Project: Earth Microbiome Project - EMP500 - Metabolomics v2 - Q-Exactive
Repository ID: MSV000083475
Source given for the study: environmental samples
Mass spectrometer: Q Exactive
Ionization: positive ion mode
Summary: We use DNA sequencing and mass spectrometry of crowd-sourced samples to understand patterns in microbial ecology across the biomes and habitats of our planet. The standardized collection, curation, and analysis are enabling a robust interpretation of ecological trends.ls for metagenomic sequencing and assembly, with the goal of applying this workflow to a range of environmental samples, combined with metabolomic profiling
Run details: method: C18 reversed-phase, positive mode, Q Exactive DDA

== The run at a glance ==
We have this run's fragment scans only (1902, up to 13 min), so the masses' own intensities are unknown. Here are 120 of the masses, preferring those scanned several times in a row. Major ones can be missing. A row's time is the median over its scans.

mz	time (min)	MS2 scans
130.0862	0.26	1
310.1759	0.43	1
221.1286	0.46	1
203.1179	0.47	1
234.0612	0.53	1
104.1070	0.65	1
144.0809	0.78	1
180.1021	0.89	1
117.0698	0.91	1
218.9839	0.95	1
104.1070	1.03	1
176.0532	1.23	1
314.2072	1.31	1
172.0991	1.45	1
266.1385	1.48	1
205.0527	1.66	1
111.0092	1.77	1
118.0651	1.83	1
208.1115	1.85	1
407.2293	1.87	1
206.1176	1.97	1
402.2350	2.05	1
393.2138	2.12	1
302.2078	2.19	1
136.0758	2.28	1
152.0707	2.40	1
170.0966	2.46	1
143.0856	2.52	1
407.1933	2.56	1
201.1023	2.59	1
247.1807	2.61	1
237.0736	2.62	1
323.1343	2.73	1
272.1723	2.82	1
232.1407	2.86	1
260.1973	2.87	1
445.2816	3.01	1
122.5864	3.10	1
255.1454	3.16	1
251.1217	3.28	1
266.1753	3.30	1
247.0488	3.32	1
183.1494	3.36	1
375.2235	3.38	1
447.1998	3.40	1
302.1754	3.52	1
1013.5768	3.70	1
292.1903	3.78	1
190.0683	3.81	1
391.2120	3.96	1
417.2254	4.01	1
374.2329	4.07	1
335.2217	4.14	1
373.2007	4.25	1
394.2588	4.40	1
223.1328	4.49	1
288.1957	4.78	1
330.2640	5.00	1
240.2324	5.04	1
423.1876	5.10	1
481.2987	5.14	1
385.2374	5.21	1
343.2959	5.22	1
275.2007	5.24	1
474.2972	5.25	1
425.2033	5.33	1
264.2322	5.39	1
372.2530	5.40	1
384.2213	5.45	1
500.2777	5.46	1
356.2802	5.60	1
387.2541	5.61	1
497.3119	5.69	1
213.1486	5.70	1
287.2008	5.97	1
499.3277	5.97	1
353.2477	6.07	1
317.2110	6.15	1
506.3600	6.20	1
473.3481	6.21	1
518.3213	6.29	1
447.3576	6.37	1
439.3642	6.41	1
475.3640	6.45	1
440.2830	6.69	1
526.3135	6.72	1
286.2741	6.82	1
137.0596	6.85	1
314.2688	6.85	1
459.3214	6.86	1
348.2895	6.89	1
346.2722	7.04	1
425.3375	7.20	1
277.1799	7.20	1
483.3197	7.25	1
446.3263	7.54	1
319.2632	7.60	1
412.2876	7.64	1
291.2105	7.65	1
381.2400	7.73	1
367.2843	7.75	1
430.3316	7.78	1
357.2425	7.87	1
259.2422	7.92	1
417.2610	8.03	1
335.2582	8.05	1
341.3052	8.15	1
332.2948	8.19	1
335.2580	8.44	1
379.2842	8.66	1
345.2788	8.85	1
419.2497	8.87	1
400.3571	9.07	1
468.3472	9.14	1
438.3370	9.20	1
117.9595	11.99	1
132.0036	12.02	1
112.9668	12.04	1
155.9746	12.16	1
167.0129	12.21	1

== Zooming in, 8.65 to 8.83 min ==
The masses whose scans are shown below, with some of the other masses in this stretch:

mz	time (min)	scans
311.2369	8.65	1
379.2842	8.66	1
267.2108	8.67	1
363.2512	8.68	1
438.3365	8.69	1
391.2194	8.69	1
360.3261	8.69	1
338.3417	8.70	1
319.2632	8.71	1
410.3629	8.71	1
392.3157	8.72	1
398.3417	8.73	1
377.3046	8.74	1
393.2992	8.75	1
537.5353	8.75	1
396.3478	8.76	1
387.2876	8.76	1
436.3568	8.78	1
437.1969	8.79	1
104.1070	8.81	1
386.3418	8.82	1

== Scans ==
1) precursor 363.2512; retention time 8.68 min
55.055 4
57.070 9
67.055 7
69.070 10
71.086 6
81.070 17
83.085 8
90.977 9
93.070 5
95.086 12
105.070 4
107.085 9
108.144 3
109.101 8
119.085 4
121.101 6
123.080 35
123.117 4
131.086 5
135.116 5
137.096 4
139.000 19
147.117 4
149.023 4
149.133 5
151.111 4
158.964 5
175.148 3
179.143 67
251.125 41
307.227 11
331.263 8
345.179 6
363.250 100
By mass alone: 151.111 C10H15O+, 149.133 C11H17+, 147.117 C11H15+, 137.096 C9H13O+, 135.116 C10H15+, 131.086 C10H11+, 123.117 C9H15+, 123.080 C8H11O+, 121.101 C9H13+, 119.085 C9H11+, 109.101 C8H13+, 107.085 C8H11+, 105.070 C8H9+, 95.086 C7H11+, 93.070 C7H9+, 83.085 C6H11+, 81.070 C6H9+, 71.086 C5H11+, 69.070 C5H9+, 67.055 C5H7+, 57.070 C4H9+.

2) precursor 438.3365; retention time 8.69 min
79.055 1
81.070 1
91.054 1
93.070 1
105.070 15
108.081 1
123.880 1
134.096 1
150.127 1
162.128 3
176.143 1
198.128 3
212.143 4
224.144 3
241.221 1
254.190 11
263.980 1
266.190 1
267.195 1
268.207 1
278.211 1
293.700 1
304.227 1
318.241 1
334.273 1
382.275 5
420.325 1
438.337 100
Ion formula probably C29H44NO2+.
Annotated peaks:
  79.055 C6H7+
  91.054 C7H7+
  93.070 C7H9+
  105.070 C8H9+
  108.081 C7H10N+
  134.096 C9H12N+
  150.127 C10H16N+
  162.128 C11H16N+
  176.143 C12H18N+
  198.128 C14H16N+
  212.143 C15H18N+
  224.144 C16H18N+
  254.190 C18H24N+
  266.190 C19H24N+
  268.207 C19H26N+
  278.211 C17H28NO2+
  304.227 C19H30NO2+
  382.275 C25H36NO2+ (C4H8 lost)
  420.325 C29H42NO+ (H2O lost)
  438.337 precursor

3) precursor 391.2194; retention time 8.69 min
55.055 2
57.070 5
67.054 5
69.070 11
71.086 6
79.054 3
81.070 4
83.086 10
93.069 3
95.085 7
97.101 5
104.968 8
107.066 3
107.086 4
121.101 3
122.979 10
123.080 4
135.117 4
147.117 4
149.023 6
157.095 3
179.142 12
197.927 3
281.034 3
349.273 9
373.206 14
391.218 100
By mass alone: 147.117 C11H15+, 135.117 C10H15+, 123.080 C8H11O+, 121.101 C9H13+, 107.086 C8H11+, 97.101 C7H13+, 95.085 C7H11+, 83.086 C6H11+, 81.070 C6H9+, 79.054 C6H7+, 71.086 C5H11+, 69.070 C5H9+, 67.054 C5H7+, 57.070 C4H9+.

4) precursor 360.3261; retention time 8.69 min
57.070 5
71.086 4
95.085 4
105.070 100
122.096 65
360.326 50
Likely formula C24H41NO ([M+H]+, ion C24H42NO+).
Annotated peaks:
  57.070 C4H9+
  105.070 C8H9+
  122.096 C8H12N+
  360.326 precursor

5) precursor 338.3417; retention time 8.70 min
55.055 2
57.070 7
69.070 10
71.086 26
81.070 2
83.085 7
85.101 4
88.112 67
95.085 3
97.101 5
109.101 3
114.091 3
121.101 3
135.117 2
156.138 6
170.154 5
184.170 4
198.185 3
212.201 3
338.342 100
Likely formula C22H43NO ([M+H]+, ion C22H44NO+). Class: Fatty Acyls.
Annotated peaks:
  57.070 C4H9+
  69.070 C5H9+
  71.086 C5H11+
  83.085 C6H11+
  85.101 C6H13+
  88.112 C5H14N+
  95.085 C7H11+
  97.101 C7H13+
  109.101 C8H13+
  114.091 C6H12NO+
  156.138 C9H18NO+
  170.154 C10H20NO+
  184.170 C11H22NO+
  198.185 C12H24NO+
  212.201 C13H26NO+
  338.342 precursor
Candidates for C22H43NO [M+H]+, with the chance of each:
  CCCCC=CCCCCCCCCCCC(=O)NCCCCC (in silico), p=17%
  not listed, p=83%

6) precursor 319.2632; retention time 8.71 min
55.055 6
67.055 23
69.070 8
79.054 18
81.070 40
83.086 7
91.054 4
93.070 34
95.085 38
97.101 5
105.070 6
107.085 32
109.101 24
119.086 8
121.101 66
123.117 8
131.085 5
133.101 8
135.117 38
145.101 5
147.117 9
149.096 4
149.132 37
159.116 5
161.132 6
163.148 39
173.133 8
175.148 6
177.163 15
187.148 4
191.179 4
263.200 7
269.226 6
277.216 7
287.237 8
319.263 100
The ion is C21H35O2+.
Annotated peaks:
  55.055 C4H7+
  67.055 C5H7+
  69.070 C5H9+
  79.054 C6H7+
  81.070 C6H9+
  83.086 C6H11+
  91.054 C7H7+
  93.070 C7H9+
  95.085 C7H11+
  97.101 C7H13+
  105.070 C8H9+
  107.085 C8H11+
  109.101 C8H13+
  119.086 C9H11+
  121.101 C9H13+
  123.117 C9H15+
  131.085 C10H11+
  133.101 C10H13+
  135.117 C10H15+
  145.101 C11H13+
  147.117 C11H15+
  149.096 C10H13O+
  149.132 C11H17+
  159.116 C12H15+
  161.132 C12H17+
  163.148 C12H19+
  173.133 C13H17+
  175.148 C13H19+
  177.163 C13H21+
  187.148 C14H19+
  191.179 C14H23+
  263.200 C17H27O2+ (C4H8 lost)
  269.226 C20H29+
  277.216 C18H29O2+ (C3H6 lost)
  287.237 C20H31O+ (CH4O lost)
  319.263 precursor

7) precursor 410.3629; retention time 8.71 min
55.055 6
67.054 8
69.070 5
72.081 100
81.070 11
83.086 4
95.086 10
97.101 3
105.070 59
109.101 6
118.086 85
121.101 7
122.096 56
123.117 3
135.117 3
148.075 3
Likely formula C25H47NO3 ([M+H]+, ion C25H48NO3+).
Annotated peaks:
  55.055 C4H7+
  67.054 C5H7+
  69.070 C5H9+
  72.081 C4H10N+
  81.070 C6H9+
  95.086 C7H11+
  105.070 C8H9+
  109.101 C8H13+
  118.086 C5H12NO2+
  121.101 C9H13+
  122.096 C8H12N+

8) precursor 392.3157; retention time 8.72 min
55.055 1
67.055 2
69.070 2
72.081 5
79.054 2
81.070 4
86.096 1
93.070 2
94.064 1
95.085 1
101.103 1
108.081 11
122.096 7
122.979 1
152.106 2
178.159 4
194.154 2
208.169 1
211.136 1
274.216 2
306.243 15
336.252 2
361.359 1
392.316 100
The ion is C24H42NO3+.
Annotated peaks:
  55.055 C4H7+
  67.055 C5H7+
  69.070 C5H9+
  72.081 C4H10N+
  79.054 C6H7+
  81.070 C6H9+
  86.096 C5H12N+
  93.070 C7H9+
  94.064 C6H8N+
  95.085 C7H11+
  108.081 C7H10N+
  122.096 C8H12N+
  152.106 C9H14NO+
  178.159 C12H20N+
  194.154 C12H20NO+
  208.169 C13H22NO+
  274.216 C18H28NO+
  306.243 C19H32NO2+ (C5H10O lost)
  336.252 C20H34NO3+ (C4H8 lost)
  392.316 precursor

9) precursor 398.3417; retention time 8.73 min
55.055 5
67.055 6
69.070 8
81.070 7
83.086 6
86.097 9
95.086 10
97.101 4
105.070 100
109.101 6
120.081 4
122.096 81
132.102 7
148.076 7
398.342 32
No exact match. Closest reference: FA 18:2 amide of phenethylamine ([M+H]+ 384.3261), shifted by +14.0157 (+CH2). Likely C27H43NO, observed as [M+H]+. Reads as one more CH2 (methylated form or homolog).
Annotated peaks:
  81.070 C6H9+
  83.086 C6H11+
  86.097 C5H12N+
  95.086 C7H11+
  97.101 C7H13+
  105.070 C8H9+
  109.101 C8H13+
  120.081 C8H10N+
  122.096 C8H12N+
  148.076 C9H10NO+
  398.342 precursor

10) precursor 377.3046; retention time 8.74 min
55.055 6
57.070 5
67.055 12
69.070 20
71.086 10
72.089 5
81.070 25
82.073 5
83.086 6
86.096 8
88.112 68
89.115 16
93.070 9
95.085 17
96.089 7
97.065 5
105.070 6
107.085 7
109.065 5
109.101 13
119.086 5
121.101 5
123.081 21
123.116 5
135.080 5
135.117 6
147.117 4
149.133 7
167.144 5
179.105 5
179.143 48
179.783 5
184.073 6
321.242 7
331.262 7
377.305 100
Precursor loses C2H6O to 331.262, C4H8 to 321.242. By mass alone: 149.133 C11H17+, 147.117 C11H15+, 135.117 C10H15+, 135.080 C9H11O+, 123.081 C8H11O+, 121.101 C9H13+, 119.086 C9H11+, 109.101 C8H13+, 109.065 C7H9O+, 107.085 C8H11+, 105.070 C8H9+, 97.065 C6H9O+, 95.085 C7H11+, 93.070 C7H9+, 88.112 C5H14N+, 86.096 C5H12N+, 83.086 C6H11+, 81.070 C6H9+, 71.086 C5H11+, 69.070 C5H9+, 67.055 C5H7+, 57.070 C4H9+, 55.055 C4H7+.

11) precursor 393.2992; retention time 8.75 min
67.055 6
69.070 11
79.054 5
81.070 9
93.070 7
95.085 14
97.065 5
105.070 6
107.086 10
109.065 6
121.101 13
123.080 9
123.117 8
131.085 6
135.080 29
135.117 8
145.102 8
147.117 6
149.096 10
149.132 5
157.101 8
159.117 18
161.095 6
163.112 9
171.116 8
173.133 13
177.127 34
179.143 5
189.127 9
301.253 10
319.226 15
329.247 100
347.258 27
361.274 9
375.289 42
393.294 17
The ion is C24H41O4+.
Annotated peaks:
  67.055 C5H7+
  69.070 C5H9+
  79.054 C6H7+
  81.070 C6H9+
  93.070 C7H9+
  95.085 C7H11+
  97.065 C6H9O+
  105.070 C8H9+
  107.086 C8H11+
  109.065 C7H9O+
  121.101 C9H13+
  123.080 C8H11O+
  123.117 C9H15+
  131.085 C10H11+
  135.080 C9H11O+
  135.117 C10H15+
  145.102 C11H13+
  147.117 C11H15+
  149.096 C10H13O+
  149.132 C11H17+
  157.101 C12H13+
  159.117 C12H15+
  163.112 C11H15O+
  171.116 C13H15+
  173.133 C13H17+
  177.127 C12H17O+
  179.143 C12H19O+
  189.127 C13H17O+
  301.253 C21H33O+ (C3H8O3 lost)
  319.226 C20H31O3+ (C4H10O lost)
  329.247 C22H33O2+
  347.258 C22H35O3+ (C2H6O lost)
  361.274 C23H37O3+ (CH4O lost)
  375.289 C24H39O3+ (H2O lost)

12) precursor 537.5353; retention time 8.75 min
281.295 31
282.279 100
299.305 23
Likely N-[2-(hexadecanoylamino)ethyl]hexadecanamide, CCCCCCCCCCCCCCCC(=O)NCCNC(=O)CCCCCCCCCCCCCCC or a close isomer (C34H68N2O2, [M+H]+). Class: Fatty Acyls.
Annotated peaks:
  281.295 C18H37N2+
  282.279 C18H36NO+
  299.305 C18H39N2O+

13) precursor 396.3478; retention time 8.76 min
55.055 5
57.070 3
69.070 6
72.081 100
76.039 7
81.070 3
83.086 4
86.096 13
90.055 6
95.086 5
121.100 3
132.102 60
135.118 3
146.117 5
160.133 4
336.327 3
Probably FA 18:1 amide of leucine, C24H45NO3, as [M+H]+.
Annotated peaks:
  55.055 C4H7+
  69.070 C5H9+
  72.081 C4H10N+
  76.039 C2H6NO2+
  86.096 C5H12N+
  90.055 C3H8NO2+
  95.086 C7H11+
  132.102 C6H14NO2+
  146.117 C7H16NO2+

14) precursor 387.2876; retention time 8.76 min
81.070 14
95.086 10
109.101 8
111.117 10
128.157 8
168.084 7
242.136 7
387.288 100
Ion formula probably C23H40NaO3+. This ion alone may not settle the call.
Annotated peaks:
  81.070 C6H9+
  95.086 C7H11+
  109.101 C8H13+
  111.117 C8H15+
  387.288 precursor

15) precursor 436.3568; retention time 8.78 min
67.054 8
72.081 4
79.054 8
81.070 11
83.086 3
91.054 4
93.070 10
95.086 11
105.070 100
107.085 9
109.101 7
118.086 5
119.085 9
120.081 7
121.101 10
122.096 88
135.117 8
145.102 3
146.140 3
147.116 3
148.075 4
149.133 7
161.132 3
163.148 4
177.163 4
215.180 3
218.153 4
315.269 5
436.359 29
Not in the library, but it fragments like FA 18:3 amide of phenethylamine offset by +54.0470 = +C4H6. Likely C30H45NO, observed as [M+H]+. Treat the relationship as a lead only.
Annotated peaks:
  79.054 C6H7+
  81.070 C6H9+
  83.086 C6H11+
  91.054 C7H7+
  93.070 C7H9+
  95.086 C7H11+
  105.070 C8H9+
  107.085 C8H11+
  109.101 C8H13+
  120.081 C8H10N+
  121.101 C9H13+
  122.096 C8H12N+
  135.117 C10H15+
  147.116 C11H15+
  148.075 C9H10NO+
  149.133 C11H17+
  161.132 C12H17+
  163.148 C12H19+
  177.163 C13H21+
  215.180 C16H23+
  436.359 precursor

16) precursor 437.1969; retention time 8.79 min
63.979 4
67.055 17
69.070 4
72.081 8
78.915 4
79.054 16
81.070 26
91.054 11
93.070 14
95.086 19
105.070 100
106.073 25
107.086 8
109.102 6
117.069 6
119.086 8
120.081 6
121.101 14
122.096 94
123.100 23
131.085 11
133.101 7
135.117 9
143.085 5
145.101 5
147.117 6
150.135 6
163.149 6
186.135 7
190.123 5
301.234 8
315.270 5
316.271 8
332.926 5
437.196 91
By mass alone: 163.149 C12H19+, 147.117 C11H15+, 145.101 C11H13+, 143.085 C11H11+, 135.117 C10H15+, 133.101 C10H13+, 131.085 C10H11+, 122.096 C8H12N+, 121.101 C9H13+, 120.081 C8H10N+, 119.086 C9H11+, 109.102 C8H13+, 107.086 C8H11+, 105.070 C8H9+, 95.086 C7H11+, 93.070 C7H9+, 91.054 C7H7+, 81.070 C6H9+, 79.054 C6H7+, 72.081 C4H10N+, 67.055 C5H7+. Ranked ion formulas (unconfirmed): C27H25N4O2+, score 0.29.

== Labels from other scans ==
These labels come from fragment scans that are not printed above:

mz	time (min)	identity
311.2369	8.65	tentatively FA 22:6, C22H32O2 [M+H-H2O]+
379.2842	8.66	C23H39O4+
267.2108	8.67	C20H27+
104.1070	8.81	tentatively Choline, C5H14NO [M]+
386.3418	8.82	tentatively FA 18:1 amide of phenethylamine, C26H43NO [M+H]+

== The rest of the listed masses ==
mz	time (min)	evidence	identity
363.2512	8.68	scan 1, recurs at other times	unknown (perhaps background, or a peak's tail)
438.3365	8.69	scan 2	tentatively C29H44NO2+
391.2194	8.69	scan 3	unknown
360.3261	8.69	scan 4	probably C24H41NO [M+H]+
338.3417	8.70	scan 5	probably C22H43NO [M+H]+
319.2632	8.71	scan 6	C21H35O2+
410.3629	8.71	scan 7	probably C25H47NO3 [M+H]+
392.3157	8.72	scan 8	C24H42NO3+
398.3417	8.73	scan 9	probably C27H43NO [M+H]+
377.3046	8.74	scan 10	unknown
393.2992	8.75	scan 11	C24H41O4+
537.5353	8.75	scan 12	likely N-[2-(hexadecanoylamino)ethyl]hexadecanamide or an isomer, C34H68N2O2 [M+H]+, usually a lab contaminant
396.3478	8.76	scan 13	likely FA 18:1 amide of leucine, C24H45NO3 [M+H]+
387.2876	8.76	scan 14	tentatively C23H40NaO3+
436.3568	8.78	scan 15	probably C30H45NO [M+H]+
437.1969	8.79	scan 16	unknown